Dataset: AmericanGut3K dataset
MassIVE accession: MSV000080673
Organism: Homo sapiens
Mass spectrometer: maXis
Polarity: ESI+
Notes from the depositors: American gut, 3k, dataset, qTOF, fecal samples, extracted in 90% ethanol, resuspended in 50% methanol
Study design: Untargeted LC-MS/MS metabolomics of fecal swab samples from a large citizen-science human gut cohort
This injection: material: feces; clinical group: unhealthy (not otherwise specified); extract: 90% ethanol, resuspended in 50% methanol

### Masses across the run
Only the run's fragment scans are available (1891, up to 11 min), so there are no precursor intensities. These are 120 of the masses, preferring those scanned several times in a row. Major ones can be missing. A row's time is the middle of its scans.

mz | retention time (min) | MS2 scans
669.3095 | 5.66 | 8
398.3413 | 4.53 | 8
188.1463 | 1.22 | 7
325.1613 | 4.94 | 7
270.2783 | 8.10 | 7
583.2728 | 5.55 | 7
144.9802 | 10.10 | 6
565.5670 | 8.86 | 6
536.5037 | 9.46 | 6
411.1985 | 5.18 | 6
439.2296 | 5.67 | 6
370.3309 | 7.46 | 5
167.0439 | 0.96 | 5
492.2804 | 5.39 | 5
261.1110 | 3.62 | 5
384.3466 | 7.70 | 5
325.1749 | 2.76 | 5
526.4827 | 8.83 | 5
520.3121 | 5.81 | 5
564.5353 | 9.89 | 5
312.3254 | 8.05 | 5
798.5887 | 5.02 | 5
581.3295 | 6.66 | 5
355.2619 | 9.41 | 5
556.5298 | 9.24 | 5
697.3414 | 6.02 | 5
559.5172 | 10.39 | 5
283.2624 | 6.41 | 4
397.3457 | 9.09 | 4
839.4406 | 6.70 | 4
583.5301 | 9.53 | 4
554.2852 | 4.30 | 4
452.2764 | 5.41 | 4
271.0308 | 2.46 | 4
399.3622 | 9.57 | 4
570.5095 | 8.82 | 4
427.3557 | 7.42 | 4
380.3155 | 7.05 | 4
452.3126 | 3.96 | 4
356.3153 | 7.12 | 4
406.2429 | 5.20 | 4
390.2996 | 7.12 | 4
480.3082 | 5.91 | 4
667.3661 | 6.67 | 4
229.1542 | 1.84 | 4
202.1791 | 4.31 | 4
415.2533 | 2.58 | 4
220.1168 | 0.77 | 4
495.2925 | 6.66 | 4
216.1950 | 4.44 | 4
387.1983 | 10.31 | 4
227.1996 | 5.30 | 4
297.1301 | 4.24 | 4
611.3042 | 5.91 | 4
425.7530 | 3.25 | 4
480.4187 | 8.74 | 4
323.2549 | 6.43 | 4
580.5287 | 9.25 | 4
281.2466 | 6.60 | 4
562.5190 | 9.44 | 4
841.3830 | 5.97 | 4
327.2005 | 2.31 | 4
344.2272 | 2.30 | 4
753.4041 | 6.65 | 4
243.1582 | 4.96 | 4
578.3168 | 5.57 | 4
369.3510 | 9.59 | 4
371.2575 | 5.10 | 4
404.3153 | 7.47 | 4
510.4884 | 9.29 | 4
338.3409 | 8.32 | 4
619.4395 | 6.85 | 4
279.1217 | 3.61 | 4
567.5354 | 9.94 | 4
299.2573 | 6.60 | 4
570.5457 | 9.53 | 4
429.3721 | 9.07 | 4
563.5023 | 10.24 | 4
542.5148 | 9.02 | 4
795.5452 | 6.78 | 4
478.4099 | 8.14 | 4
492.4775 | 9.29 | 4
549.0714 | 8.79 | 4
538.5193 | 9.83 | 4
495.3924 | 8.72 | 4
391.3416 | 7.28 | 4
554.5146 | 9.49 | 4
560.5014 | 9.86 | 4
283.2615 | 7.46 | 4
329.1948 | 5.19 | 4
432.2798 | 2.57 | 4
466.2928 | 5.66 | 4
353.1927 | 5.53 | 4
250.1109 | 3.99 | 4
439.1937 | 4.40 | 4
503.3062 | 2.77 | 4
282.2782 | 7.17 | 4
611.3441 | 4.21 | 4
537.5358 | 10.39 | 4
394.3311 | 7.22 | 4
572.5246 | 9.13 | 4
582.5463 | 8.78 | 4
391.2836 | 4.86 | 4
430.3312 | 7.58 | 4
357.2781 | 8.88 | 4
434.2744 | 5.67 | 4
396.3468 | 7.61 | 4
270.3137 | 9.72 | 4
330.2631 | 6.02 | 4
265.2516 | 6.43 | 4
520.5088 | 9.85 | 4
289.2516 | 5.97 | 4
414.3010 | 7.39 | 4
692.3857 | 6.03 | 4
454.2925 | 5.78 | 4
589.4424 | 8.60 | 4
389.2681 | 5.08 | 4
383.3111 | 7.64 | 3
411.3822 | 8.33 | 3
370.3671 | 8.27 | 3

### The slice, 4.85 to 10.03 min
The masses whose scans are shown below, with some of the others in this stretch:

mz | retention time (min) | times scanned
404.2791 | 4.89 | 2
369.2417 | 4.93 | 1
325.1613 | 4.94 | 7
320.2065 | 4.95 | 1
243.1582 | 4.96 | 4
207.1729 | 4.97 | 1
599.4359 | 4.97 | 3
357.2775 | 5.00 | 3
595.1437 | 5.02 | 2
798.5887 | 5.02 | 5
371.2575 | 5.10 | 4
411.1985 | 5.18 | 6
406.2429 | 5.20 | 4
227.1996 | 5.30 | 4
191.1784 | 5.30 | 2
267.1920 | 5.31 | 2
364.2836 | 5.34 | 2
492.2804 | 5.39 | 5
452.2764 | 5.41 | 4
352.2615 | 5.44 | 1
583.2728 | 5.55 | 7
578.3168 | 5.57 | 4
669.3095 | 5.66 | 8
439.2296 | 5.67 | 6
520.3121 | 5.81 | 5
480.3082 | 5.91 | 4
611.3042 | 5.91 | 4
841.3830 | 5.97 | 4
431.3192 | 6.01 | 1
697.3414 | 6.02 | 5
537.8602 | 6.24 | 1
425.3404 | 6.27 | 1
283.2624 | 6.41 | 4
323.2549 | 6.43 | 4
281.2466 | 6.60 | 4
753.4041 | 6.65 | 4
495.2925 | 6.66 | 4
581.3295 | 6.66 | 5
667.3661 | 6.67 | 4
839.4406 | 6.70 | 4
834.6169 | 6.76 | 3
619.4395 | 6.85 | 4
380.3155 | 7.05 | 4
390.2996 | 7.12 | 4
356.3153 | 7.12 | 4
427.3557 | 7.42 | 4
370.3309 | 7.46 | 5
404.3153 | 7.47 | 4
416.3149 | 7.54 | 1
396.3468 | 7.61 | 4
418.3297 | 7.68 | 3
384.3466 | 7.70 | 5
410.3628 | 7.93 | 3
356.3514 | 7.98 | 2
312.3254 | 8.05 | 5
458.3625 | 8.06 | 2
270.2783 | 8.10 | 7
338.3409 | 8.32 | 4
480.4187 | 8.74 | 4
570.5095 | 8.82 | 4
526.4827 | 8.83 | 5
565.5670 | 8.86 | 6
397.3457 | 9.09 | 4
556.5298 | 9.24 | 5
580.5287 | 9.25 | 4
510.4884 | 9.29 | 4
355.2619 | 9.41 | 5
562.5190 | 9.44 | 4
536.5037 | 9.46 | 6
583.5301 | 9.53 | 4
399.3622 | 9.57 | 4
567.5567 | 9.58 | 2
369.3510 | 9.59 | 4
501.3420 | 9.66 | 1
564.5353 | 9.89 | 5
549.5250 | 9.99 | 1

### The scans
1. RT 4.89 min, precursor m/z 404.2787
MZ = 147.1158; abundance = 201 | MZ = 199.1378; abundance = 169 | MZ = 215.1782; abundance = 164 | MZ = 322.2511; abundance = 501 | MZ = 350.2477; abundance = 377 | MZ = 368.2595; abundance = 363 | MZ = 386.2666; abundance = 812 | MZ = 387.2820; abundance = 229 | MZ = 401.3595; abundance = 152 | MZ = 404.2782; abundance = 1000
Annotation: The ion is C24H38NO4+.

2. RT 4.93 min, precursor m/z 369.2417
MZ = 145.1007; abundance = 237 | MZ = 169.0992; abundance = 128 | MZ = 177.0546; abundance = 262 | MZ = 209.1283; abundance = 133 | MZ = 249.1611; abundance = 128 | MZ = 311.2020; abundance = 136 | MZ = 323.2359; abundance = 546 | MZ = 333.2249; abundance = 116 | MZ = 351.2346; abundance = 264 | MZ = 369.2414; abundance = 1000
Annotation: The ion is C24H33O3+.

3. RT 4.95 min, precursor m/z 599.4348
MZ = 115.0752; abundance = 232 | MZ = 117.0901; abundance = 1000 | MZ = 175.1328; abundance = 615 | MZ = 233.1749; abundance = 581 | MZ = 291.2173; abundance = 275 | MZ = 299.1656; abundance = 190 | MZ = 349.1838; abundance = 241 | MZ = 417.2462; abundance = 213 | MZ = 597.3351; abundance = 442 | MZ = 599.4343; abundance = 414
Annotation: Tentatively PPG (10), CC(O)COC(C)COC(C)COC(C)COC(C)COC(C)COC(C)COC(C)COC(C)COC(C)CO (C30H62O11, [M+H]+).

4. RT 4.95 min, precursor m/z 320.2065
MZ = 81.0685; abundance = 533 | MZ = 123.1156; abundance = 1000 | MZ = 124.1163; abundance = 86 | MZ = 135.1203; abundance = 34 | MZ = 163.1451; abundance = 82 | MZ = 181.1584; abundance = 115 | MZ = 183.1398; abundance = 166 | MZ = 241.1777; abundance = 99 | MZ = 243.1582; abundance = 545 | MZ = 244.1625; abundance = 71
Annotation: Ion formula probably C15H30NO6+. Another ion of the same compound would help confirm this. Estimated probability 0.79.
Annotated peaks: 81.0685 = C6H9+; 123.1156 = C9H15+ (loss of C6H15NO6); 241.1777 = C14H25O3+ (loss of CH5NO3); 243.1582 = C13H23O4+ (loss of C2H7NO2)

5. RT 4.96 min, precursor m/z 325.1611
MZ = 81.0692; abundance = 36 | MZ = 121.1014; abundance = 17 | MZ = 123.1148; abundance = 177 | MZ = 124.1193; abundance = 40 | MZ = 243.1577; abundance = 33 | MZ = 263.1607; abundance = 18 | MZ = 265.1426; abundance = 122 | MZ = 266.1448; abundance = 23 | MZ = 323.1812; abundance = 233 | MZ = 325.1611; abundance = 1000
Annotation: Ion formula probably C15H26NaO6+. This scan alone may not settle the call.

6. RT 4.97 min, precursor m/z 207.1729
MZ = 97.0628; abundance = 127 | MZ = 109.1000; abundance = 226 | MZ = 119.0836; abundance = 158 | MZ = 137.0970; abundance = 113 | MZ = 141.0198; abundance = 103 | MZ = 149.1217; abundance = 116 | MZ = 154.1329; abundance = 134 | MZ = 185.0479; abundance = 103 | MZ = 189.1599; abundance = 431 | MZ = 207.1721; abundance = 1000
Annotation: Ion formula probably C14H23O+. May be an in-source fragment.

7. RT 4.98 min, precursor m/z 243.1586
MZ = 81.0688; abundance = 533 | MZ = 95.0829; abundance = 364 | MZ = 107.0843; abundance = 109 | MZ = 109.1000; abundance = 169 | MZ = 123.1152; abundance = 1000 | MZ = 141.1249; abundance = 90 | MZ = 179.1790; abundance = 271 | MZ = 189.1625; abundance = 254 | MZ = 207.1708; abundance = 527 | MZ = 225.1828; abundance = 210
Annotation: Ion formula probably C13H23O4+. Estimated probability 0.80.
Annotated peaks: 81.0688 = C6H9+ (loss of C7H14O4); 107.0843 = C8H11+ (loss of C5H12O4); 109.1000 = C8H13+ (loss of C5H10O4); 123.1152 = C9H15+ (loss of C4H8O4)
Chance of each structure for C13H22O4 [M+H]+: methyl 2-(3-acetyloxy-2,2,4-trimethylcyclopentyl)acetate, COC(=O)CC1CC(C)C(OC(C)=O)C1(C)C, p=0.14; COC(=O)CC1CC(C(C)OC(C)=O)C1(C)C, p=0.06; [2-(acetyloxymethyl)cycloheptyl]methyl acetate, CC(=O)OCC1CCCCCC1COC(C)=O, p=0.03; none of these, p=0.77

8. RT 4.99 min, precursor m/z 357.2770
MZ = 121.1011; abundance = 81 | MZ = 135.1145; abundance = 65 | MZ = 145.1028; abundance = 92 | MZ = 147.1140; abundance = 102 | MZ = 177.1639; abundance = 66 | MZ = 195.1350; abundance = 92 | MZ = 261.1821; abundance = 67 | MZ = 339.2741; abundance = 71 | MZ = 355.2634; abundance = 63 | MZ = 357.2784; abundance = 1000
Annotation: The ion is C24H37O2+.

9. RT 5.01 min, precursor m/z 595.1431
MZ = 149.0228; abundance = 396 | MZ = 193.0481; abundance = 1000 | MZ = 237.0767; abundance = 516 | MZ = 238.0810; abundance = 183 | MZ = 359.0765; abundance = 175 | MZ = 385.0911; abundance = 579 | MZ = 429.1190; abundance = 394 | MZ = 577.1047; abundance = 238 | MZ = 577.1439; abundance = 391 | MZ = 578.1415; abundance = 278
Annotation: The ion is C30H27O13+. This scan alone may not settle the call.

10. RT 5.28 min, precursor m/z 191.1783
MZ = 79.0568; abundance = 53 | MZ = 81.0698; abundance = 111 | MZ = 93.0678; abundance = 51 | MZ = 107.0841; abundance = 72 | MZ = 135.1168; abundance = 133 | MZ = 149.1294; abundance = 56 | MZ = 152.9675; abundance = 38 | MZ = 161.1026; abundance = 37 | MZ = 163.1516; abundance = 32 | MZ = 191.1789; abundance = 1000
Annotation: Ion formula probably C14H23+. May be an in-source fragment.

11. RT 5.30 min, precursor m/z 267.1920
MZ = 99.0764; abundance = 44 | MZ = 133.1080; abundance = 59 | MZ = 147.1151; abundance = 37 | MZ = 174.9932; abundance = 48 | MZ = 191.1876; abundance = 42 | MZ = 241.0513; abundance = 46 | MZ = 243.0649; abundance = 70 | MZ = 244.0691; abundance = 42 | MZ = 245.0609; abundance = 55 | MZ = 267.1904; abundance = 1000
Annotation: The ion is C14H28NaO3+. Another ion of the same compound would help confirm this.

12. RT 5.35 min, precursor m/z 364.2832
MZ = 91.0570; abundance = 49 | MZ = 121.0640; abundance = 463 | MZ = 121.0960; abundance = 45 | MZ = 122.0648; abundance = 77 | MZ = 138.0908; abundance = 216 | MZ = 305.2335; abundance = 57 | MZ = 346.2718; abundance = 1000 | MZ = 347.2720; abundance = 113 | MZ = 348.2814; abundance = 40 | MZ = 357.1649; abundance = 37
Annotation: Precursor loses H2O to 346.2718. Tentative formulas, best first: C22H38NO3+, score 0.95. Top candidate: [M+H]+ of C22H37NO3. Assuming C22H38NO3+: fragments: 346.2718 C22H36NO2+, 138.0908 C8H12NO+, 121.0640 C8H9O+. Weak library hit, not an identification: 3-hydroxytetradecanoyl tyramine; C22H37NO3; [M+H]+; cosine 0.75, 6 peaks.

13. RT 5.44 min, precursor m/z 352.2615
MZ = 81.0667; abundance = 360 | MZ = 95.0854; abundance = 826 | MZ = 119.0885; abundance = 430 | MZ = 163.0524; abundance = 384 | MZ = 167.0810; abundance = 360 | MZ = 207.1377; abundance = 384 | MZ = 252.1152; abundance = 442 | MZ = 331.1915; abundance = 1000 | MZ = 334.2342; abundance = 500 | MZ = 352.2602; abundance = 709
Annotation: Low-mass fragments fit 95.0854 C7H11+.

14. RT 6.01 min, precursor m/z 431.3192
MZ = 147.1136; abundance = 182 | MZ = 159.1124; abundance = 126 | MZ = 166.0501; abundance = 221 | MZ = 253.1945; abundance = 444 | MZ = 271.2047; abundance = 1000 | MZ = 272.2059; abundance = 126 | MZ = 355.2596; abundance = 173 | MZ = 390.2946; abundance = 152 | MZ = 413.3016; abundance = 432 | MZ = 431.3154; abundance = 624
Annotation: Not annotated.

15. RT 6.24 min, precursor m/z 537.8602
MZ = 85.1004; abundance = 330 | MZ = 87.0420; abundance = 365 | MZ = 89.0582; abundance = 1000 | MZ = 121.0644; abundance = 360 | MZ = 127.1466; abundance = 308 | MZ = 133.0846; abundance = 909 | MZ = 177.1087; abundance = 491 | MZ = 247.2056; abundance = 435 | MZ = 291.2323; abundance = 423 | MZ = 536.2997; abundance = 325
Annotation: Low-mass fragments fit 127.1466 C9H19+, 121.0644 C8H9O+, 89.0582 C4H9O2+, 85.1004 C6H13+.

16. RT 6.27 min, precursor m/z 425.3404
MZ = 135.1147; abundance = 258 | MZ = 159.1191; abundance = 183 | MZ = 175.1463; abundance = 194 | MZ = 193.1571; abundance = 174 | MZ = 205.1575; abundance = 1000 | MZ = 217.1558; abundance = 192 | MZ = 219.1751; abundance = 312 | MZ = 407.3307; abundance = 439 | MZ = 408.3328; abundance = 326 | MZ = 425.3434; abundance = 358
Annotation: The ion is C29H45O2+. This scan alone may not settle the call.

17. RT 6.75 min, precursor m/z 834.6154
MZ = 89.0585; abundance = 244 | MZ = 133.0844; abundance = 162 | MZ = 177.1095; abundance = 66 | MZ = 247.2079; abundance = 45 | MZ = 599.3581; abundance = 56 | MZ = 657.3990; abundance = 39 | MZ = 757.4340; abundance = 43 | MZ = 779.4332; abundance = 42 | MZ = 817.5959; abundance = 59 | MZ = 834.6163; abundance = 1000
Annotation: Low-mass fragments fit 89.0585 C4H9O2+.

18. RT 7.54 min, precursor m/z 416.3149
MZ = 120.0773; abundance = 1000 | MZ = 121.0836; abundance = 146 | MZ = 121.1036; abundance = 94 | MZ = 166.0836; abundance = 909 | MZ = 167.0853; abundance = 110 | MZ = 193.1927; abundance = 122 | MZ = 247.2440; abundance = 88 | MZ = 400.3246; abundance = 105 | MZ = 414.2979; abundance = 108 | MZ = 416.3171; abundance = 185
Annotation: The ion is C26H42NO3+.

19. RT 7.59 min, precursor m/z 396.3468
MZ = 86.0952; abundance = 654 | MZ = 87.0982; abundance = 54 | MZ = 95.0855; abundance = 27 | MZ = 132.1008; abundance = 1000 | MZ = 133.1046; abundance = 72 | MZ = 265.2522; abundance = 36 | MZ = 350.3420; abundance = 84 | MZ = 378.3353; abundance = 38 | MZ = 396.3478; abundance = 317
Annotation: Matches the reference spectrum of FA 18:1 amide of leucine: C24H45NO3, ion [M+H]+. Double-bond position and branching are not determined. Compound class: N-acyl amide.
Annotated peaks: 86.0952 = C5H12N+; 95.0855 = C7H11+; 132.1008 = C6H14NO2+; 396.3478 = C24H46NO3+ (precursor)

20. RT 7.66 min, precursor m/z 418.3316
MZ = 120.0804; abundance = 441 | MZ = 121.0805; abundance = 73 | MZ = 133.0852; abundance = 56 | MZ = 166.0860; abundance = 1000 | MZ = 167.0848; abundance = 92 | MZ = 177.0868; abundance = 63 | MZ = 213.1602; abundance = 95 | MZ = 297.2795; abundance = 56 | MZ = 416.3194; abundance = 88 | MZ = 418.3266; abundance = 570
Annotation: Comes out with scan 19, and together they fit one molecule, C24H45NO3, as [M+H]+ there and [M+Na]+ here. Without that clue: C26H44NO3+; most likely C26H43NO3 as [M+H]+. No structure assigned. Estimated probability 0.81. Class: Carboxylic acids and derivatives.
Annotated peaks: 120.0804 = C8H10N+; 166.0860 = C9H12NO2+; 167.0848 = C13H11+; 418.3266 = C26H44NO3+ (precursor)
Chance of each structure for C26H43NO3 [M+H]+: Phe-C17:0, CCCCCCCCCCCCCCCCC(=O)NC(Cc1ccccc1)C(=O)O (in silico), p=0.05; none of these, p=0.95

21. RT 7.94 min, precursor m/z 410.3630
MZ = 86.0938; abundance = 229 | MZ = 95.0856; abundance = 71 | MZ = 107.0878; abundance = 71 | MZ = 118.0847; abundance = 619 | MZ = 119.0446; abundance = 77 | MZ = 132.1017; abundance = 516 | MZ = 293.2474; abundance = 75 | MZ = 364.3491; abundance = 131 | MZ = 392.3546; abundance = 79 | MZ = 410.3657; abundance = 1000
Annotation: Low-mass fragments fit 132.1017 C6H14NO2+, 118.0847 C5H12NO2+, 95.0856 C7H11+.

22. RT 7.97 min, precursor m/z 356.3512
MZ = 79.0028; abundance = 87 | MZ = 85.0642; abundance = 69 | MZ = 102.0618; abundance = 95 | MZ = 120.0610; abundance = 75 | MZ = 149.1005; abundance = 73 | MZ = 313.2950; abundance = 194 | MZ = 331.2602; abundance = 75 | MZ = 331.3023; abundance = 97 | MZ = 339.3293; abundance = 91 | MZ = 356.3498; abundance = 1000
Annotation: The ion is C22H46NO2+.

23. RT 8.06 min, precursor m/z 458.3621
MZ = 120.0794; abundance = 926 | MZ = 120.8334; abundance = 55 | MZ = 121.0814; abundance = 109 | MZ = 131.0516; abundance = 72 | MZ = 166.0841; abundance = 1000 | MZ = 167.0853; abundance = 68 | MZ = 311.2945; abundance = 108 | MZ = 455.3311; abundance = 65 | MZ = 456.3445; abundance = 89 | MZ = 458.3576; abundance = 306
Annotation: Tentatively the lipid FA 20:1 amide of phenylalanine (C29H47NO3, [M+H]+). This scan alone may not settle the call. Estimated probability 0.54.
Annotated peaks: 120.0794 = C8H10N+; 166.0841 = C9H12NO2+; 458.3576 = C29H48NO3+ (precursor)

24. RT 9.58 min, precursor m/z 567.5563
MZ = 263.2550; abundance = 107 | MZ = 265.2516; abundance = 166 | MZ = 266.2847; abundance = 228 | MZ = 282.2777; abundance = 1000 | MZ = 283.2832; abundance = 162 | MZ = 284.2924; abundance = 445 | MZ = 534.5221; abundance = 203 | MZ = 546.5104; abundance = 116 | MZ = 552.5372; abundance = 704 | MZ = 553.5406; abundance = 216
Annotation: Unknown.

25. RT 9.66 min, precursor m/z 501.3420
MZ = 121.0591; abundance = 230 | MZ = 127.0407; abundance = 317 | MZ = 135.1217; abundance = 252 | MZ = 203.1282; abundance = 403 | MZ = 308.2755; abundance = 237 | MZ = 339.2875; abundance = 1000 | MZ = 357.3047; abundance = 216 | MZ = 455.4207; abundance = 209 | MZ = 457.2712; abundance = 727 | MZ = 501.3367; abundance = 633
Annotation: Precursor loses C6H10O5 to 339.2875.

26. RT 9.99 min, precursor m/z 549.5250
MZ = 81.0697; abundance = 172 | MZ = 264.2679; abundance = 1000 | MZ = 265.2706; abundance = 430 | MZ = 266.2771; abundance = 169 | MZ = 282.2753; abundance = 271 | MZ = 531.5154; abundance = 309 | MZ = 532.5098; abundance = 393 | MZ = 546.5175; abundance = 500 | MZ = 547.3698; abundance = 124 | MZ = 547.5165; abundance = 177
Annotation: Low-mass fragments fit 81.0697 C6H9+.

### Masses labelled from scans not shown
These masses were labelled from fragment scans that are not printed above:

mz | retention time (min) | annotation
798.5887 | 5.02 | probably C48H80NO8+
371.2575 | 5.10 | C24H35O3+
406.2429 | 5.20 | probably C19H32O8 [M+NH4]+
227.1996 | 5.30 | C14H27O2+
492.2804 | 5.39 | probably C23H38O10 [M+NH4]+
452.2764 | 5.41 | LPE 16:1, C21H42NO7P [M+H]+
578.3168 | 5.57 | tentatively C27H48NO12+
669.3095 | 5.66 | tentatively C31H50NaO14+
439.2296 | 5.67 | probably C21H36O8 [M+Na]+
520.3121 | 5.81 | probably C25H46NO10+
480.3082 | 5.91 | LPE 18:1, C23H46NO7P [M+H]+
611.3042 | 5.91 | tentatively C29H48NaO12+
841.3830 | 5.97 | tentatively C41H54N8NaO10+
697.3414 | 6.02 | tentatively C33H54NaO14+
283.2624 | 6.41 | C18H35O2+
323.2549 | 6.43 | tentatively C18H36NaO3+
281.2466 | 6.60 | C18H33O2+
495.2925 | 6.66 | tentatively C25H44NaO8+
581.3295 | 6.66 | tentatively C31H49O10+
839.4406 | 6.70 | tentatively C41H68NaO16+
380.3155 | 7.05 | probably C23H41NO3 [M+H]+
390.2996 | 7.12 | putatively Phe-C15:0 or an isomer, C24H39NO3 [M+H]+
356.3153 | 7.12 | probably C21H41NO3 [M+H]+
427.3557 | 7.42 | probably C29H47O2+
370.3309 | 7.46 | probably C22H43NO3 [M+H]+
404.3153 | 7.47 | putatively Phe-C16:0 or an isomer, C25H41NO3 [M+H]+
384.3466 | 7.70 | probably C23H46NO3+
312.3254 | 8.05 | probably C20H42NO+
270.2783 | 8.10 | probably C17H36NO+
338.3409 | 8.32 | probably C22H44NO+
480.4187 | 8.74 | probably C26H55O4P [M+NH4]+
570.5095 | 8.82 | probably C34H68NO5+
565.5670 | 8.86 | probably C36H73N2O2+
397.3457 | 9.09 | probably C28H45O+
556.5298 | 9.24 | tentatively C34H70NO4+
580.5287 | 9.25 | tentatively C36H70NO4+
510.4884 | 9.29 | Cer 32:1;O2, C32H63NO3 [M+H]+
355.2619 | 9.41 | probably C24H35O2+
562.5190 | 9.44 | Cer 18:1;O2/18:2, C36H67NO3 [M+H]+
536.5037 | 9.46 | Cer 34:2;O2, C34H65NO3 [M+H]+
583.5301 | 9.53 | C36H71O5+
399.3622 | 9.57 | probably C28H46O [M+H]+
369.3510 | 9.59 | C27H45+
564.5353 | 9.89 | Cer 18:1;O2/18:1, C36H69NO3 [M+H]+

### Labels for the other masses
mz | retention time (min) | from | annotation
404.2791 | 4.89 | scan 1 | probably C24H38NO4+
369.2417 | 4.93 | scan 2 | probably C24H33O3+
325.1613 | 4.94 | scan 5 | tentatively C15H26NaO6+
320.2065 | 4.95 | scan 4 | tentatively C15H30NO6+
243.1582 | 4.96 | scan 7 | tentatively C13H23O4+
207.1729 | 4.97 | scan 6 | tentatively C14H23O+
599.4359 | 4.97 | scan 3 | tentatively PPG (10), C30H62O11 [M+H]+, usually a lab contaminant
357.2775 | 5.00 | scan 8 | probably C24H37O2+
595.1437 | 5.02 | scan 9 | probably C30H27O13+
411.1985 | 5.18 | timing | probably [M+Na]+ of the molecule that gives 406.2429 (C19H32O8)
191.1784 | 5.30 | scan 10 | tentatively C14H23+
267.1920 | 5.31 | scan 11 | probably C14H28NaO3+
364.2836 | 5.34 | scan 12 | unknown
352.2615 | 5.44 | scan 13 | unknown
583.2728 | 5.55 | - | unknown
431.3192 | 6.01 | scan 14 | unknown
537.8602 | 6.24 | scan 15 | unknown
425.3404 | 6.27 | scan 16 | probably C29H45O2+
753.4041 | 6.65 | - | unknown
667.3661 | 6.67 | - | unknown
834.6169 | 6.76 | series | likely a PEG-type polymer or detergent, one of a series with steps of C2H4O
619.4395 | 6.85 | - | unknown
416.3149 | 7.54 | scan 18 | probably C26H42NO3+
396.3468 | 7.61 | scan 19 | putatively FA 18:1 amide of leucine, C24H45NO3 [M+H]+
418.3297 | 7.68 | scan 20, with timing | probably C26H43NO3 [M+H]+, though it may just be [M+Na]+ of the molecule that gives 396.3468 (putatively FA 18:1 amide of leucine)
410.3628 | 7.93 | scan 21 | unknown
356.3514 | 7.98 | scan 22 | probably C22H46NO2+
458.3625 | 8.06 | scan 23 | tentatively FA 20:1 amide of phenylalanine, C29H47NO3 [M+H]+
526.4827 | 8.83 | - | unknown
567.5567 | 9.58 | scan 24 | unknown
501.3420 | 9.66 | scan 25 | unknown
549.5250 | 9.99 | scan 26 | unknown

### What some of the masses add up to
- At 5.20 min, 2 masses probably come from one molecule, C19H32O8: 406.2429 [M+NH4]+ and 411.1985 [M+Na]+.